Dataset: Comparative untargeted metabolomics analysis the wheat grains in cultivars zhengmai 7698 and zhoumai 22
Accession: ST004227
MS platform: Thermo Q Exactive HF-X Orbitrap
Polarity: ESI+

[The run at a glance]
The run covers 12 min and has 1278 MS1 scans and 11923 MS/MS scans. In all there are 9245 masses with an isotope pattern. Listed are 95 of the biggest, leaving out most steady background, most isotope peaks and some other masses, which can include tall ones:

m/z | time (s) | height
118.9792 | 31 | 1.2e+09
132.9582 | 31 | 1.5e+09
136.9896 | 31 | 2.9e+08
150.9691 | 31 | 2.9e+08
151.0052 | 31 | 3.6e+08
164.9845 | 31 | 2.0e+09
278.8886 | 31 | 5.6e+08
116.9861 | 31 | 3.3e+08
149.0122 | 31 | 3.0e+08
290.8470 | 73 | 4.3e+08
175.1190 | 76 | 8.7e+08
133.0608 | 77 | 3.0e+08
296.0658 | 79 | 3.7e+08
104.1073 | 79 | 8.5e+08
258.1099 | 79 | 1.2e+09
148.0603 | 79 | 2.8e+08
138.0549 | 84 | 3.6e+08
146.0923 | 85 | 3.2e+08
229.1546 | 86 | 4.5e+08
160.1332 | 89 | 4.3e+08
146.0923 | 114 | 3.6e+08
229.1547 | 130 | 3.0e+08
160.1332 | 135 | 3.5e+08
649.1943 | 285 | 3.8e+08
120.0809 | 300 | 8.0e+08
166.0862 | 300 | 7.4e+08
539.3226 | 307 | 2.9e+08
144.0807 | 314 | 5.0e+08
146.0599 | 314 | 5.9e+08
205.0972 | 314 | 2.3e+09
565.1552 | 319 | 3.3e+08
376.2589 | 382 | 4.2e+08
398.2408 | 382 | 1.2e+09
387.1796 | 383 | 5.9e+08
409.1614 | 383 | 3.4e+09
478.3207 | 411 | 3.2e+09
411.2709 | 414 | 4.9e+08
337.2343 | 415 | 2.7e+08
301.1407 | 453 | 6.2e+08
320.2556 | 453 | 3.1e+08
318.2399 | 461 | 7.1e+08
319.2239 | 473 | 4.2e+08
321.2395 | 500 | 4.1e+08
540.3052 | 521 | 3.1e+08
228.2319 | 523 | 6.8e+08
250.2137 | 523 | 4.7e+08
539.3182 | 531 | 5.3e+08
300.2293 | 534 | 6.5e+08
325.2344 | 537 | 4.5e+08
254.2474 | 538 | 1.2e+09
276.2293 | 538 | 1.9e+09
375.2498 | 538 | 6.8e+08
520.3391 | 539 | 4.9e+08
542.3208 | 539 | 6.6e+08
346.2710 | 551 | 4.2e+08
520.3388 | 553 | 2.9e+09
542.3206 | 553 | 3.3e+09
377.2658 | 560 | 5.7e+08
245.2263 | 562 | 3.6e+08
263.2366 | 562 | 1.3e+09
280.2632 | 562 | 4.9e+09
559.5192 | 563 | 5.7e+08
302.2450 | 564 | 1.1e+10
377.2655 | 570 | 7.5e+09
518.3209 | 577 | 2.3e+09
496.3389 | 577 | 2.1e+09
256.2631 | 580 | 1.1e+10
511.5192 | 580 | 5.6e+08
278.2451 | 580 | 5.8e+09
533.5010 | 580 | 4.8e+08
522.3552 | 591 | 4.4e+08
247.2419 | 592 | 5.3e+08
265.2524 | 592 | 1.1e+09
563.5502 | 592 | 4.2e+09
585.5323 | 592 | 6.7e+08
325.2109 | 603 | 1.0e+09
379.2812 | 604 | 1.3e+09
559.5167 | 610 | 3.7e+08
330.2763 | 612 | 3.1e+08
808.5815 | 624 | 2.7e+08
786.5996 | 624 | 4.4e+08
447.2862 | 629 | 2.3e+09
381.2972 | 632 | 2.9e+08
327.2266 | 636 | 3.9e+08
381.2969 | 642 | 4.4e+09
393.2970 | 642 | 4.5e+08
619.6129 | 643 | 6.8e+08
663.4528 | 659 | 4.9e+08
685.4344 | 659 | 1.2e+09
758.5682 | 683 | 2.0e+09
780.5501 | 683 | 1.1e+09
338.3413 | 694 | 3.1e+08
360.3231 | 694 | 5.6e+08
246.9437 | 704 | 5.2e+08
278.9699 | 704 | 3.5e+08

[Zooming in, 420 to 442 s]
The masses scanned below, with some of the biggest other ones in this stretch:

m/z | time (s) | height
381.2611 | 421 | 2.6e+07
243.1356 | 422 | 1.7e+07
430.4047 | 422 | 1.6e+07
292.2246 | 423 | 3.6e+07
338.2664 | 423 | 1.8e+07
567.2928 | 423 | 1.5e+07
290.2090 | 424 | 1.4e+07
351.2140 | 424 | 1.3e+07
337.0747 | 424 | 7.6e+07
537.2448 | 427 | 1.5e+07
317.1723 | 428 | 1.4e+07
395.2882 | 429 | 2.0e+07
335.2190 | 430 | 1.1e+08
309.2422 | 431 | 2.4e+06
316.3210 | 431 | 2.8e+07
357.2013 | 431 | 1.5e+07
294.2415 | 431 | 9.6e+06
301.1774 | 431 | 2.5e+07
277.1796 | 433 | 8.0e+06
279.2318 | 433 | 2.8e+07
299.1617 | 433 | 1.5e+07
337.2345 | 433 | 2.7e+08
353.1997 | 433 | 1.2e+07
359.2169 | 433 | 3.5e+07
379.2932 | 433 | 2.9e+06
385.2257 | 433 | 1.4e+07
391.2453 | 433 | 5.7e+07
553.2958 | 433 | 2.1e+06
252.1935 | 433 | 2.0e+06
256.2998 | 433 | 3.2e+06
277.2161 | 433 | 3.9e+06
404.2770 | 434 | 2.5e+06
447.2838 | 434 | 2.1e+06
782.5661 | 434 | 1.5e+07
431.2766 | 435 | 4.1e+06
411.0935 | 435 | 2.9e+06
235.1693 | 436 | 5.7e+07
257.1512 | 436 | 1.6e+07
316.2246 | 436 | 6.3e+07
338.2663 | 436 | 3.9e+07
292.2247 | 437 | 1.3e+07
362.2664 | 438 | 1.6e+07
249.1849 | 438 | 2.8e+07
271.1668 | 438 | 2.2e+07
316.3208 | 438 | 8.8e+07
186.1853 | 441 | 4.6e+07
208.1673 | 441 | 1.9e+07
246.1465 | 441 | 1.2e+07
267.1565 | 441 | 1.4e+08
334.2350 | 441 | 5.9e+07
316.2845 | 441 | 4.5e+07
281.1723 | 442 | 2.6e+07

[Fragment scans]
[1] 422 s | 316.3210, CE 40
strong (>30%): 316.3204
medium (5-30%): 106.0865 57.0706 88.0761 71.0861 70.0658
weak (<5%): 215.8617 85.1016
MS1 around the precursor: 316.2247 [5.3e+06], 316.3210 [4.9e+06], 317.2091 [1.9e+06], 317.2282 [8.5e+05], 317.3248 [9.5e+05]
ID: Ion formula C19H42NO2+; adduct and structure open. (p = 1.00).
Peaks:
57.0706 C4H9+
71.0861 C5H11+
85.1016 C6H13+
316.3204 C19H42NO2+ precursor

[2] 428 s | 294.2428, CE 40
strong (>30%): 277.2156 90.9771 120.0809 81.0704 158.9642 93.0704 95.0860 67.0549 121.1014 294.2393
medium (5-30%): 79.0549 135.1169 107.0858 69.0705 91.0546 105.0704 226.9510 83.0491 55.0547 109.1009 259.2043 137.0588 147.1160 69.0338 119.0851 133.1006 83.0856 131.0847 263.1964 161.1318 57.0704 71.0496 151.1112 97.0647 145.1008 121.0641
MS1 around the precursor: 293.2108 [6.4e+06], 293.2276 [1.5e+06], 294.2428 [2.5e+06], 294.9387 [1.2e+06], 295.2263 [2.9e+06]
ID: Ion formula C18H32NO2+; adduct and structure open. (p = 1.00).
Peaks:
55.0547 C4H7+
57.0704 C4H9+
67.0549 C5H7+
69.0338 C4H5O+
69.0705 C5H9+
71.0496 C4H7O+
79.0549 C6H7+
81.0704 C6H9+
83.0491 C5H7O+
83.0856 C6H11+
91.0546 C7H7+
93.0704 C7H9+
95.0860 C7H11+
97.0647 C6H9O+
105.0704 C8H9+
107.0858 C8H11+
109.1009 C8H13+
119.0851 C9H11+
120.0809 C8H10N+
121.1014 C9H13+
133.1006 C10H13+
135.1169 C10H15+
145.1008 C11H13+
151.1112 C10H15O+
277.2156 C18H29O2+ (loss of NH3)

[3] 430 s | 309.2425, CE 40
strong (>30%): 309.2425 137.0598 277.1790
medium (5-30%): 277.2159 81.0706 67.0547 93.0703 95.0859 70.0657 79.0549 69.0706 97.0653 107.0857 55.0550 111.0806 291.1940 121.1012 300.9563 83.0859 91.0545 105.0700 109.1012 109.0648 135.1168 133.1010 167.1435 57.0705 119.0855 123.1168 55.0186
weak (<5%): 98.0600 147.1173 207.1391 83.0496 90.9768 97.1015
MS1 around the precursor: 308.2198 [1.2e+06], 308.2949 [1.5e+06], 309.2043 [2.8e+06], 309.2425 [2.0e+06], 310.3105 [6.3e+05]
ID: Fragments with one fitting formula: 167.1435 C11H19O+, 147.1173 C11H15+, 135.1168 C10H15+, 133.1010 C10H13+, 123.1168 C9H15+, 121.1012 C9H13+, 119.0855 C9H11+, 111.0806 C7H11O+, 109.1012 C8H13+, 107.0857 C8H11+, 105.0700 C8H9+, 97.1015 C7H13+, 97.0653 C6H9O+, 95.0859 C7H11+, 93.0703 C7H9+, 91.0545 C7H7+, 83.0859 C6H11+, 83.0496 C5H7O+, 81.0706 C6H9+, 79.0549 C6H7+, 70.0657 C4H8N+, 69.0706 C5H9+, 67.0547 C5H7+, 57.0705 C4H9+, 55.0550 C4H7+, 55.0186 C3H3O+. Commonly read as 91.0545 (benzyl or tropylium), 70.0657 (proline immonium), though other structures fit. Formula: undetermined. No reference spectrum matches. The spectrum may be mixed.

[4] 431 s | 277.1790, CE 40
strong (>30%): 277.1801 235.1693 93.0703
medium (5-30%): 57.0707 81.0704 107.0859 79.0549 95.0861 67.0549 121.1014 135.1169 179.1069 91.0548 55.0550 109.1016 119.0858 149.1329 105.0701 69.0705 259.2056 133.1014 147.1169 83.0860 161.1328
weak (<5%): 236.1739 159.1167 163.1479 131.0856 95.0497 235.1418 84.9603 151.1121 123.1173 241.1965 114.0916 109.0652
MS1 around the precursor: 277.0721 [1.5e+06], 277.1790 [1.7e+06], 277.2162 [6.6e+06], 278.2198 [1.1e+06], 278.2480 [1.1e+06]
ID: Ion formula C17H25O3+; adduct and structure open. (p = 1.00).
Peaks:
55.0550 C4H7+
57.0707 C4H9+
67.0549 C5H7+
69.0705 C5H9+
79.0549 C6H7+
81.0704 C6H9+
83.0860 C6H11+
91.0548 C7H7+
93.0703 C7H9+
95.0497 C6H7O+
95.0861 C7H11+
105.0701 C8H9+
107.0859 C8H11+
109.0652 C7H9O+
109.1016 C8H13+
119.0858 C9H11+
121.1014 C9H13+
123.1173 C9H15+
131.0856 C10H11+
133.1014 C10H13+
135.1169 C10H15+
147.1169 C11H15+
149.1329 C11H17+
151.1121 C10H15O+
159.1167 C12H15+
161.1328 C12H17+
163.1479 C12H19+
179.1069 C11H15O2+ (loss of C6H10O)
235.1693 C15H23O2+ (loss of C2H2O)
277.1801 C17H25O3+ precursor

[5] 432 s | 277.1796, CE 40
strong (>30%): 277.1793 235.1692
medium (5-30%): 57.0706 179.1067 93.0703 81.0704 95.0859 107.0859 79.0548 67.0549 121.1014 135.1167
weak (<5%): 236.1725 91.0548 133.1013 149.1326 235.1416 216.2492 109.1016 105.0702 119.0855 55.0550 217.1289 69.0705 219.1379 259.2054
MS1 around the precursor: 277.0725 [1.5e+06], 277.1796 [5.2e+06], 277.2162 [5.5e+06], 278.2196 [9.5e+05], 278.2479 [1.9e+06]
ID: Ion formula C17H25O3+; adduct and structure open. (p = 1.00).
Peaks:
55.0550 C4H7+
57.0706 C4H9+
67.0549 C5H7+
69.0705 C5H9+
79.0548 C6H7+
81.0704 C6H9+
91.0548 C7H7+
93.0703 C7H9+
95.0859 C7H11+
105.0702 C8H9+
107.0859 C8H11+
109.1016 C8H13+
119.0855 C9H11+
121.1014 C9H13+
133.1013 C10H13+
135.1167 C10H15+
149.1326 C11H17+
179.1067 C11H15O2+ (loss of C6H10O)
219.1379 C14H19O2+ (loss of C3H6O)
235.1692 C15H23O2+ (loss of C2H2O)
277.1793 C17H25O3+ precursor

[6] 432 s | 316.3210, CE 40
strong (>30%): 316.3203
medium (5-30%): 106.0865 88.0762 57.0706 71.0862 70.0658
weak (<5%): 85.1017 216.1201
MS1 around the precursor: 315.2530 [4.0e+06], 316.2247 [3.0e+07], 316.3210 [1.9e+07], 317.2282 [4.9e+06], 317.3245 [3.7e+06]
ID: Ion formula C19H42NO2+; adduct and structure open. (p = 1.00).
Peaks:
57.0706 C4H9+
71.0862 C5H11+
85.1017 C6H13+
316.3203 C19H42NO2+ precursor

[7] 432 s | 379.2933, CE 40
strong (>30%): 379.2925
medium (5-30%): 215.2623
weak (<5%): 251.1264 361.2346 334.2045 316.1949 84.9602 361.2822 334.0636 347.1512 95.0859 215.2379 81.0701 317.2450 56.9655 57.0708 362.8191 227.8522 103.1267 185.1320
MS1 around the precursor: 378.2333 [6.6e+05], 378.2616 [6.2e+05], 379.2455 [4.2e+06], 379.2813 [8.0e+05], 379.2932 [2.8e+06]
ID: Fragments with one fitting formula: 95.0859 C7H11+, 81.0701 C6H9+, 57.0708 C4H9+. Formula: undetermined. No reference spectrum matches. The spectrum may be mixed.

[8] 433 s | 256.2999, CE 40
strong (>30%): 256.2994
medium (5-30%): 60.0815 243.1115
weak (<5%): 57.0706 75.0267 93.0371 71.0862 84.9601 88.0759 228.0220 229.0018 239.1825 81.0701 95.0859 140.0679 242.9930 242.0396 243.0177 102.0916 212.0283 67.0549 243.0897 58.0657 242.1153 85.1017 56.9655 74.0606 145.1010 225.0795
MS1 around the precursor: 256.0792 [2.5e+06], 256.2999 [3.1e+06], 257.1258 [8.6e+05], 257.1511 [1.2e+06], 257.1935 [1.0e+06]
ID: Ion formula C17H38N+; adduct and structure open. The spectrum may be mixed.

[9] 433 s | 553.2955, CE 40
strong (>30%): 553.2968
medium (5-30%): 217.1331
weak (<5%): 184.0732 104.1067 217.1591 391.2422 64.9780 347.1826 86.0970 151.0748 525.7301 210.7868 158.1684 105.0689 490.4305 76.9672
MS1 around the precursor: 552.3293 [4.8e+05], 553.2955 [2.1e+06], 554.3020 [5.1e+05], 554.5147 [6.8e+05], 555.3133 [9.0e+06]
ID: Mass differences fit C6H10O5 to 391.2422. Fragments with one fitting formula: 104.1067 C5H14NO+, 86.0970 C5H12N+. Commonly read as 104.1067 (choline), though other structures fit. Formula: undetermined. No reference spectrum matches.

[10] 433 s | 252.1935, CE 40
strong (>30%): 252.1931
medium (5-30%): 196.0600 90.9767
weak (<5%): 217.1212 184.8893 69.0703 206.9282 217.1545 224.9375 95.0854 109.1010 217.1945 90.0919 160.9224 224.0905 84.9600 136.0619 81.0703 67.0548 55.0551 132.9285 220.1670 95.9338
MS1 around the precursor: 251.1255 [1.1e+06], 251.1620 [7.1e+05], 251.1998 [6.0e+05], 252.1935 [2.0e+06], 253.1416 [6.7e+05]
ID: Mass differences fit CH4O to 220.1670. Fragments with one fitting formula: 90.0919 C4H12NO+, 69.0703 C5H9+, 55.0551 C4H7+. Formula: undetermined. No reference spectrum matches.

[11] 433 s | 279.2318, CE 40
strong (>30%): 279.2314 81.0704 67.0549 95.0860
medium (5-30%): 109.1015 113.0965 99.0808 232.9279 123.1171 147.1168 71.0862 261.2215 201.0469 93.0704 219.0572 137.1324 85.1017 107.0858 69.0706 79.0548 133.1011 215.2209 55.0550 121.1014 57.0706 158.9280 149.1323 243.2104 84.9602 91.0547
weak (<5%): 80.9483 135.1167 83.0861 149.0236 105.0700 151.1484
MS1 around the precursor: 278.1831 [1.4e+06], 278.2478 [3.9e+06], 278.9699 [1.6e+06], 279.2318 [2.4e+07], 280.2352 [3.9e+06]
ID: Ion formula C18H31O2+; adduct and structure open. (p = 1.00). Class: Fatty Acyls. Possibly formed in the source.
Peaks:
55.0550 C4H7+
57.0706 C4H9+
67.0549 C5H7+
69.0706 C5H9+
71.0862 C5H11+
79.0548 C6H7+
81.0704 C6H9+
83.0861 C6H11+
85.1017 C6H13+
91.0547 C7H7+
93.0704 C7H9+
95.0860 C7H11+
99.0808 C6H11O+
105.0700 C8H9+
107.0858 C8H11+
109.1015 C8H13+
113.0965 C7H13O+
121.1014 C9H13+
123.1171 C9H15+
133.1011 C10H13+
135.1167 C10H15+
137.1324 C10H17+
147.1168 C11H15+
149.1323 C11H17+
151.1484 C11H19+
243.2104 C18H27+ (loss of 2 H2O)
261.2215 C18H29O+ (loss of H2O)
279.2314 C18H31O2+ precursor

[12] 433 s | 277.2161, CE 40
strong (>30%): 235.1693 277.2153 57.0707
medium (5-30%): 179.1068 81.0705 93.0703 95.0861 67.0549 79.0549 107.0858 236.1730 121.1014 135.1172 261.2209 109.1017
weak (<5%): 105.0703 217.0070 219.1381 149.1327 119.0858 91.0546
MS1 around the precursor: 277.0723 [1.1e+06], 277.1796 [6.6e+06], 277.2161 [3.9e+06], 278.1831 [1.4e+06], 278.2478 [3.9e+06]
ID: Ion formula C18H29O2+; adduct and structure open. Possibly formed in the source. (p = 1.00).
Peaks:
57.0707 C4H9+
67.0549 C5H7+
79.0549 C6H7+
81.0705 C6H9+
91.0546 C7H7+
93.0703 C7H9+
95.0861 C7H11+
105.0703 C8H9+
107.0858 C8H11+
109.1017 C8H13+
119.0858 C9H11+
121.1014 C9H13+
135.1172 C10H15+
149.1327 C11H17+
179.1068 C11H15O2+ (loss of C7H14)
219.1381 C14H19O2+ (loss of C4H10)
235.1693 C15H23O2+ (loss of C3H6)
277.2153 C18H29O2+ precursor

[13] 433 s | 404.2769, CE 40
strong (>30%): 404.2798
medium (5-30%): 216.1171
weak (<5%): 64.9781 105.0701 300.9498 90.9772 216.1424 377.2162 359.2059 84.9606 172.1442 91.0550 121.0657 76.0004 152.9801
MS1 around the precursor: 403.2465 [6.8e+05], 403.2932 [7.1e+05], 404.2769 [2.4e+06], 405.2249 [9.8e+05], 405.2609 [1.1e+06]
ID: Fragments with one fitting formula: 172.1442 C8H18N3O+, 121.0657 C8H9O+, 105.0701 C8H9+, 91.0550 C7H7+. Formula: undetermined. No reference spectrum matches.

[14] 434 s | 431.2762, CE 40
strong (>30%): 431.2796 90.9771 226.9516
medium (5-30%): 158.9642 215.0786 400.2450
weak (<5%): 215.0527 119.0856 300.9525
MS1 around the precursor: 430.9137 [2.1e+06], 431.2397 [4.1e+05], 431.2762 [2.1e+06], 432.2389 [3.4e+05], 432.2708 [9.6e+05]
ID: Ion formula probably C24H40NaO5+. This ion alone may not settle the call. Some main peaks are unassigned, so the spectrum may be mixed. The spectrum may be mixed.

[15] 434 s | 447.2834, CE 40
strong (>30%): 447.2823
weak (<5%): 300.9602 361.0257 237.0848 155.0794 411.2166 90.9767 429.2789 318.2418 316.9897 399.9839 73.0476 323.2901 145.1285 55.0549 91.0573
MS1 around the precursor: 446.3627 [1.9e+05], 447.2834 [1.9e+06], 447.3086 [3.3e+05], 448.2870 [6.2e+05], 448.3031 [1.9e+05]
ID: Mass differences fit C5H7NO3 to 318.2418. Fragments with one fitting formula: 55.0549 C4H7+. Formula: undetermined. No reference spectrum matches.

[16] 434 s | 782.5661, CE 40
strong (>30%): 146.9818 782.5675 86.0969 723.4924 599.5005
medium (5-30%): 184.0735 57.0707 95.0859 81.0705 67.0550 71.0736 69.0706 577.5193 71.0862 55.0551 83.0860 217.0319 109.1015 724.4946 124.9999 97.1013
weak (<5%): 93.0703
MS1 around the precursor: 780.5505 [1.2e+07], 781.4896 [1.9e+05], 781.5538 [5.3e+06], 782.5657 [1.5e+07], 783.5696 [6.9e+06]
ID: Ion formula probably C42H82NNaO8P+. (p = 0.64). Class: Glycerophospholipids.
Peaks:
55.0551 C4H7+
57.0707 C4H9+
67.0550 C5H7+
69.0706 C5H9+
71.0862 C5H11+
81.0705 C6H9+
83.0860 C6H11+
86.0969 C5H12N+
93.0703 C7H9+
95.0859 C7H11+
97.1013 C7H13+
109.1015 C8H13+
146.9818 C2H5NaO4P+
599.5005 C37H68NaO4+
723.4924 C39H73NaO8P+ (loss of C3H9N)
782.5675 C42H82NNaO8P+ precursor

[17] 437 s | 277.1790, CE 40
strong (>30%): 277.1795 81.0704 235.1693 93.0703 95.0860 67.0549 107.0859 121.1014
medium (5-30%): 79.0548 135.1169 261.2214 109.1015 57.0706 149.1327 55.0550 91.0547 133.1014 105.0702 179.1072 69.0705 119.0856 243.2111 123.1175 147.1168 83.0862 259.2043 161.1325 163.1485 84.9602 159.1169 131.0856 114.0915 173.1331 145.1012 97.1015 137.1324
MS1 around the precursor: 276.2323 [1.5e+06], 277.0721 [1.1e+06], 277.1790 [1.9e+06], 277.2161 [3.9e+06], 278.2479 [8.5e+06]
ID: Ion formula C17H25O3+; adduct and structure open. (p = 1.00).
Peaks:
55.0550 C4H7+
57.0706 C4H9+
67.0549 C5H7+
69.0705 C5H9+
79.0548 C6H7+
81.0704 C6H9+
83.0862 C6H11+
91.0547 C7H7+
93.0703 C7H9+
95.0860 C7H11+
97.1015 C7H13+
105.0702 C8H9+
107.0859 C8H11+
109.1015 C8H13+
119.0856 C9H11+
121.1014 C9H13+
123.1175 C9H15+
131.0856 C10H11+
133.1014 C10H13+
135.1169 C10H15+
137.1324 C10H17+
145.1012 C11H13+
147.1168 C11H15+
149.1327 C11H17+
159.1169 C12H15+
161.1325 C12H17+
163.1485 C12H19+
173.1331 C13H17+
179.1072 C11H15O2+ (loss of C6H10O)
235.1693 C15H23O2+ (loss of C2H2O)
277.1795 C17H25O3+ precursor

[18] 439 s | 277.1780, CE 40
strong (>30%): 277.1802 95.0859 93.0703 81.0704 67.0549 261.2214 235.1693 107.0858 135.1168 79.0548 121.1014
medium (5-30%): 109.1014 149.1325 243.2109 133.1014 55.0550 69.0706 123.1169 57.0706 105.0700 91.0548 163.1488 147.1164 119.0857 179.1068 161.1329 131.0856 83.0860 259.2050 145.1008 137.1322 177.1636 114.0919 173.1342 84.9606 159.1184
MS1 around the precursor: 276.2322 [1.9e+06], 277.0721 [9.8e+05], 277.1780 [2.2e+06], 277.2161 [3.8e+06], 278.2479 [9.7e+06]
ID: Mass differences fit C2H2O to 235.1693. Fragments with one fitting formula: 163.1488 C12H19+, 149.1325 C11H17+, 137.1322 C10H17+, 135.1168 C10H15+, 131.0856 C10H11+, 123.1169 C9H15+, 121.1014 C9H13+, 114.0919 C6H12NO+, 109.1014 C8H13+, 107.0858 C8H11+, 105.0700 C8H9+, 95.0859 C7H11+, 93.0703 C7H9+, 83.0860 C6H11+, 81.0704 C6H9+, 79.0548 C6H7+, 69.0706 C5H9+, 67.0549 C5H7+, 57.0706 C4H9+, 55.0550 C4H7+. Formula: undetermined. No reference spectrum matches. The spectrum may be mixed.

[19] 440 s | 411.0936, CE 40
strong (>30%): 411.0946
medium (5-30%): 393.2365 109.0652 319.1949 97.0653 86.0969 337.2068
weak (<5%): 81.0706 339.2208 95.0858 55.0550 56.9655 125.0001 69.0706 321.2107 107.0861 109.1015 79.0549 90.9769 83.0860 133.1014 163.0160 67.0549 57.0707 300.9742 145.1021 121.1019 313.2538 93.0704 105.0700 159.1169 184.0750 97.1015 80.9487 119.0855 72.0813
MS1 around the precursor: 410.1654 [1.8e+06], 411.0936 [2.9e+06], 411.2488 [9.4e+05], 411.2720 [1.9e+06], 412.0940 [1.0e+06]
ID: Fragments with one fitting formula: 159.1169 C12H15+, 145.1021 C11H13+, 133.1014 C10H13+, 121.1019 C9H13+, 119.0855 C9H11+, 109.1015 C8H13+, 109.0652 C7H9O+, 107.0861 C8H11+, 105.0700 C8H9+, 97.1015 C7H13+, 97.0653 C6H9O+, 95.0858 C7H11+, 93.0704 C7H9+, 86.0969 C5H12N+, 83.0860 C6H11+, 81.0706 C6H9+, 79.0549 C6H7+, 72.0813 C4H10N+, 69.0706 C5H9+, 67.0549 C5H7+, 57.0707 C4H9+, 55.0550 C4H7+. Formula: undetermined. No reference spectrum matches. The spectrum may be mixed.

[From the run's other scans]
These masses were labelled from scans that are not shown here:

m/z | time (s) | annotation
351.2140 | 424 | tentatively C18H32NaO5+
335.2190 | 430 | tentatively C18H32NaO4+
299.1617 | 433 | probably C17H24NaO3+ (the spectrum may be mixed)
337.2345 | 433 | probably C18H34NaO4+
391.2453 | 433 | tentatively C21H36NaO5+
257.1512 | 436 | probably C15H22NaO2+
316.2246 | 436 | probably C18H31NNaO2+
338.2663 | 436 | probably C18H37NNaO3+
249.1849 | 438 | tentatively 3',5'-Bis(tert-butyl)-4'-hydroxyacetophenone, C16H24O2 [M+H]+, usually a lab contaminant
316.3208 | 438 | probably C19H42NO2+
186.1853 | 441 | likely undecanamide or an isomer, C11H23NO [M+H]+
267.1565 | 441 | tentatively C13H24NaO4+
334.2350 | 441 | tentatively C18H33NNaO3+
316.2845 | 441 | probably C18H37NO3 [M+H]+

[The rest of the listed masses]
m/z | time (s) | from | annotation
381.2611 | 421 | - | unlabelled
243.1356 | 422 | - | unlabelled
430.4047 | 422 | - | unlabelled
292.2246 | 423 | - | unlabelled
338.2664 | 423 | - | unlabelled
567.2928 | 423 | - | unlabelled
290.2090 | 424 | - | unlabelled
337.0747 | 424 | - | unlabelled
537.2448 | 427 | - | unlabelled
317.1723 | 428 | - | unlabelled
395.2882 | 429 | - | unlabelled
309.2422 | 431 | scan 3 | unlabelled
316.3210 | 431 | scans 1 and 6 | C19H42NO2+
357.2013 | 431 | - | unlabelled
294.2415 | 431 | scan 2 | C18H32NO2+
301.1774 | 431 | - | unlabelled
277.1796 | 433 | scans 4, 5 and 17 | C17H25O3+
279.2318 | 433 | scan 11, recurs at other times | C18H31O2+ (perhaps background, or a peak's tail)
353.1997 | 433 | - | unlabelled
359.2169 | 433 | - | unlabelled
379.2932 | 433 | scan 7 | unlabelled
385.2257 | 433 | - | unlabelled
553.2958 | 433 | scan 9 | unlabelled
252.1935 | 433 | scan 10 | unlabelled
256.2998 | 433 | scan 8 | probably C17H38N+ (the spectrum may be mixed)
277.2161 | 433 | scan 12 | C18H29O2+
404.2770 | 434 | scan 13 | unlabelled
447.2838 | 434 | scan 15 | unlabelled
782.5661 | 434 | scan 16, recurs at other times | tentatively C42H82NNaO8P+ (perhaps background, or a peak's tail)
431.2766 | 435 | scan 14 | tentatively C24H40NaO5+ (the spectrum may be mixed)
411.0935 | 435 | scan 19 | unlabelled
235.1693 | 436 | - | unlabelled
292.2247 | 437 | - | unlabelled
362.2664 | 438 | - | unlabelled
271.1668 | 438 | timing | probably [M+Na]+ of the molecule that gives 249.1849 (tentatively 3',5'-Bis(tert-butyl)-4'-hydroxyacetophenone), usually a lab contaminant
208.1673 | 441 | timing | probably [M+Na]+ of the molecule that gives 186.1853 (likely undecanamide or an isomer)
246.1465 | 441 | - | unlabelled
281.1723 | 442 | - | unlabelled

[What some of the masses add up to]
- At 438 s, 2 masses probably come from one molecule, tentatively 3',5'-Bis(tert-butyl)-4'-hydroxyacetophenone (C16H24O2), usually a lab contaminant: 249.1849 [M+H]+ and 271.1668 [M+Na]+.
- At 441 s, 2 masses probably come from one molecule, likely undecanamide or an isomer (C11H23NO): 186.1853 [M+H]+ and 208.1673 [M+Na]+.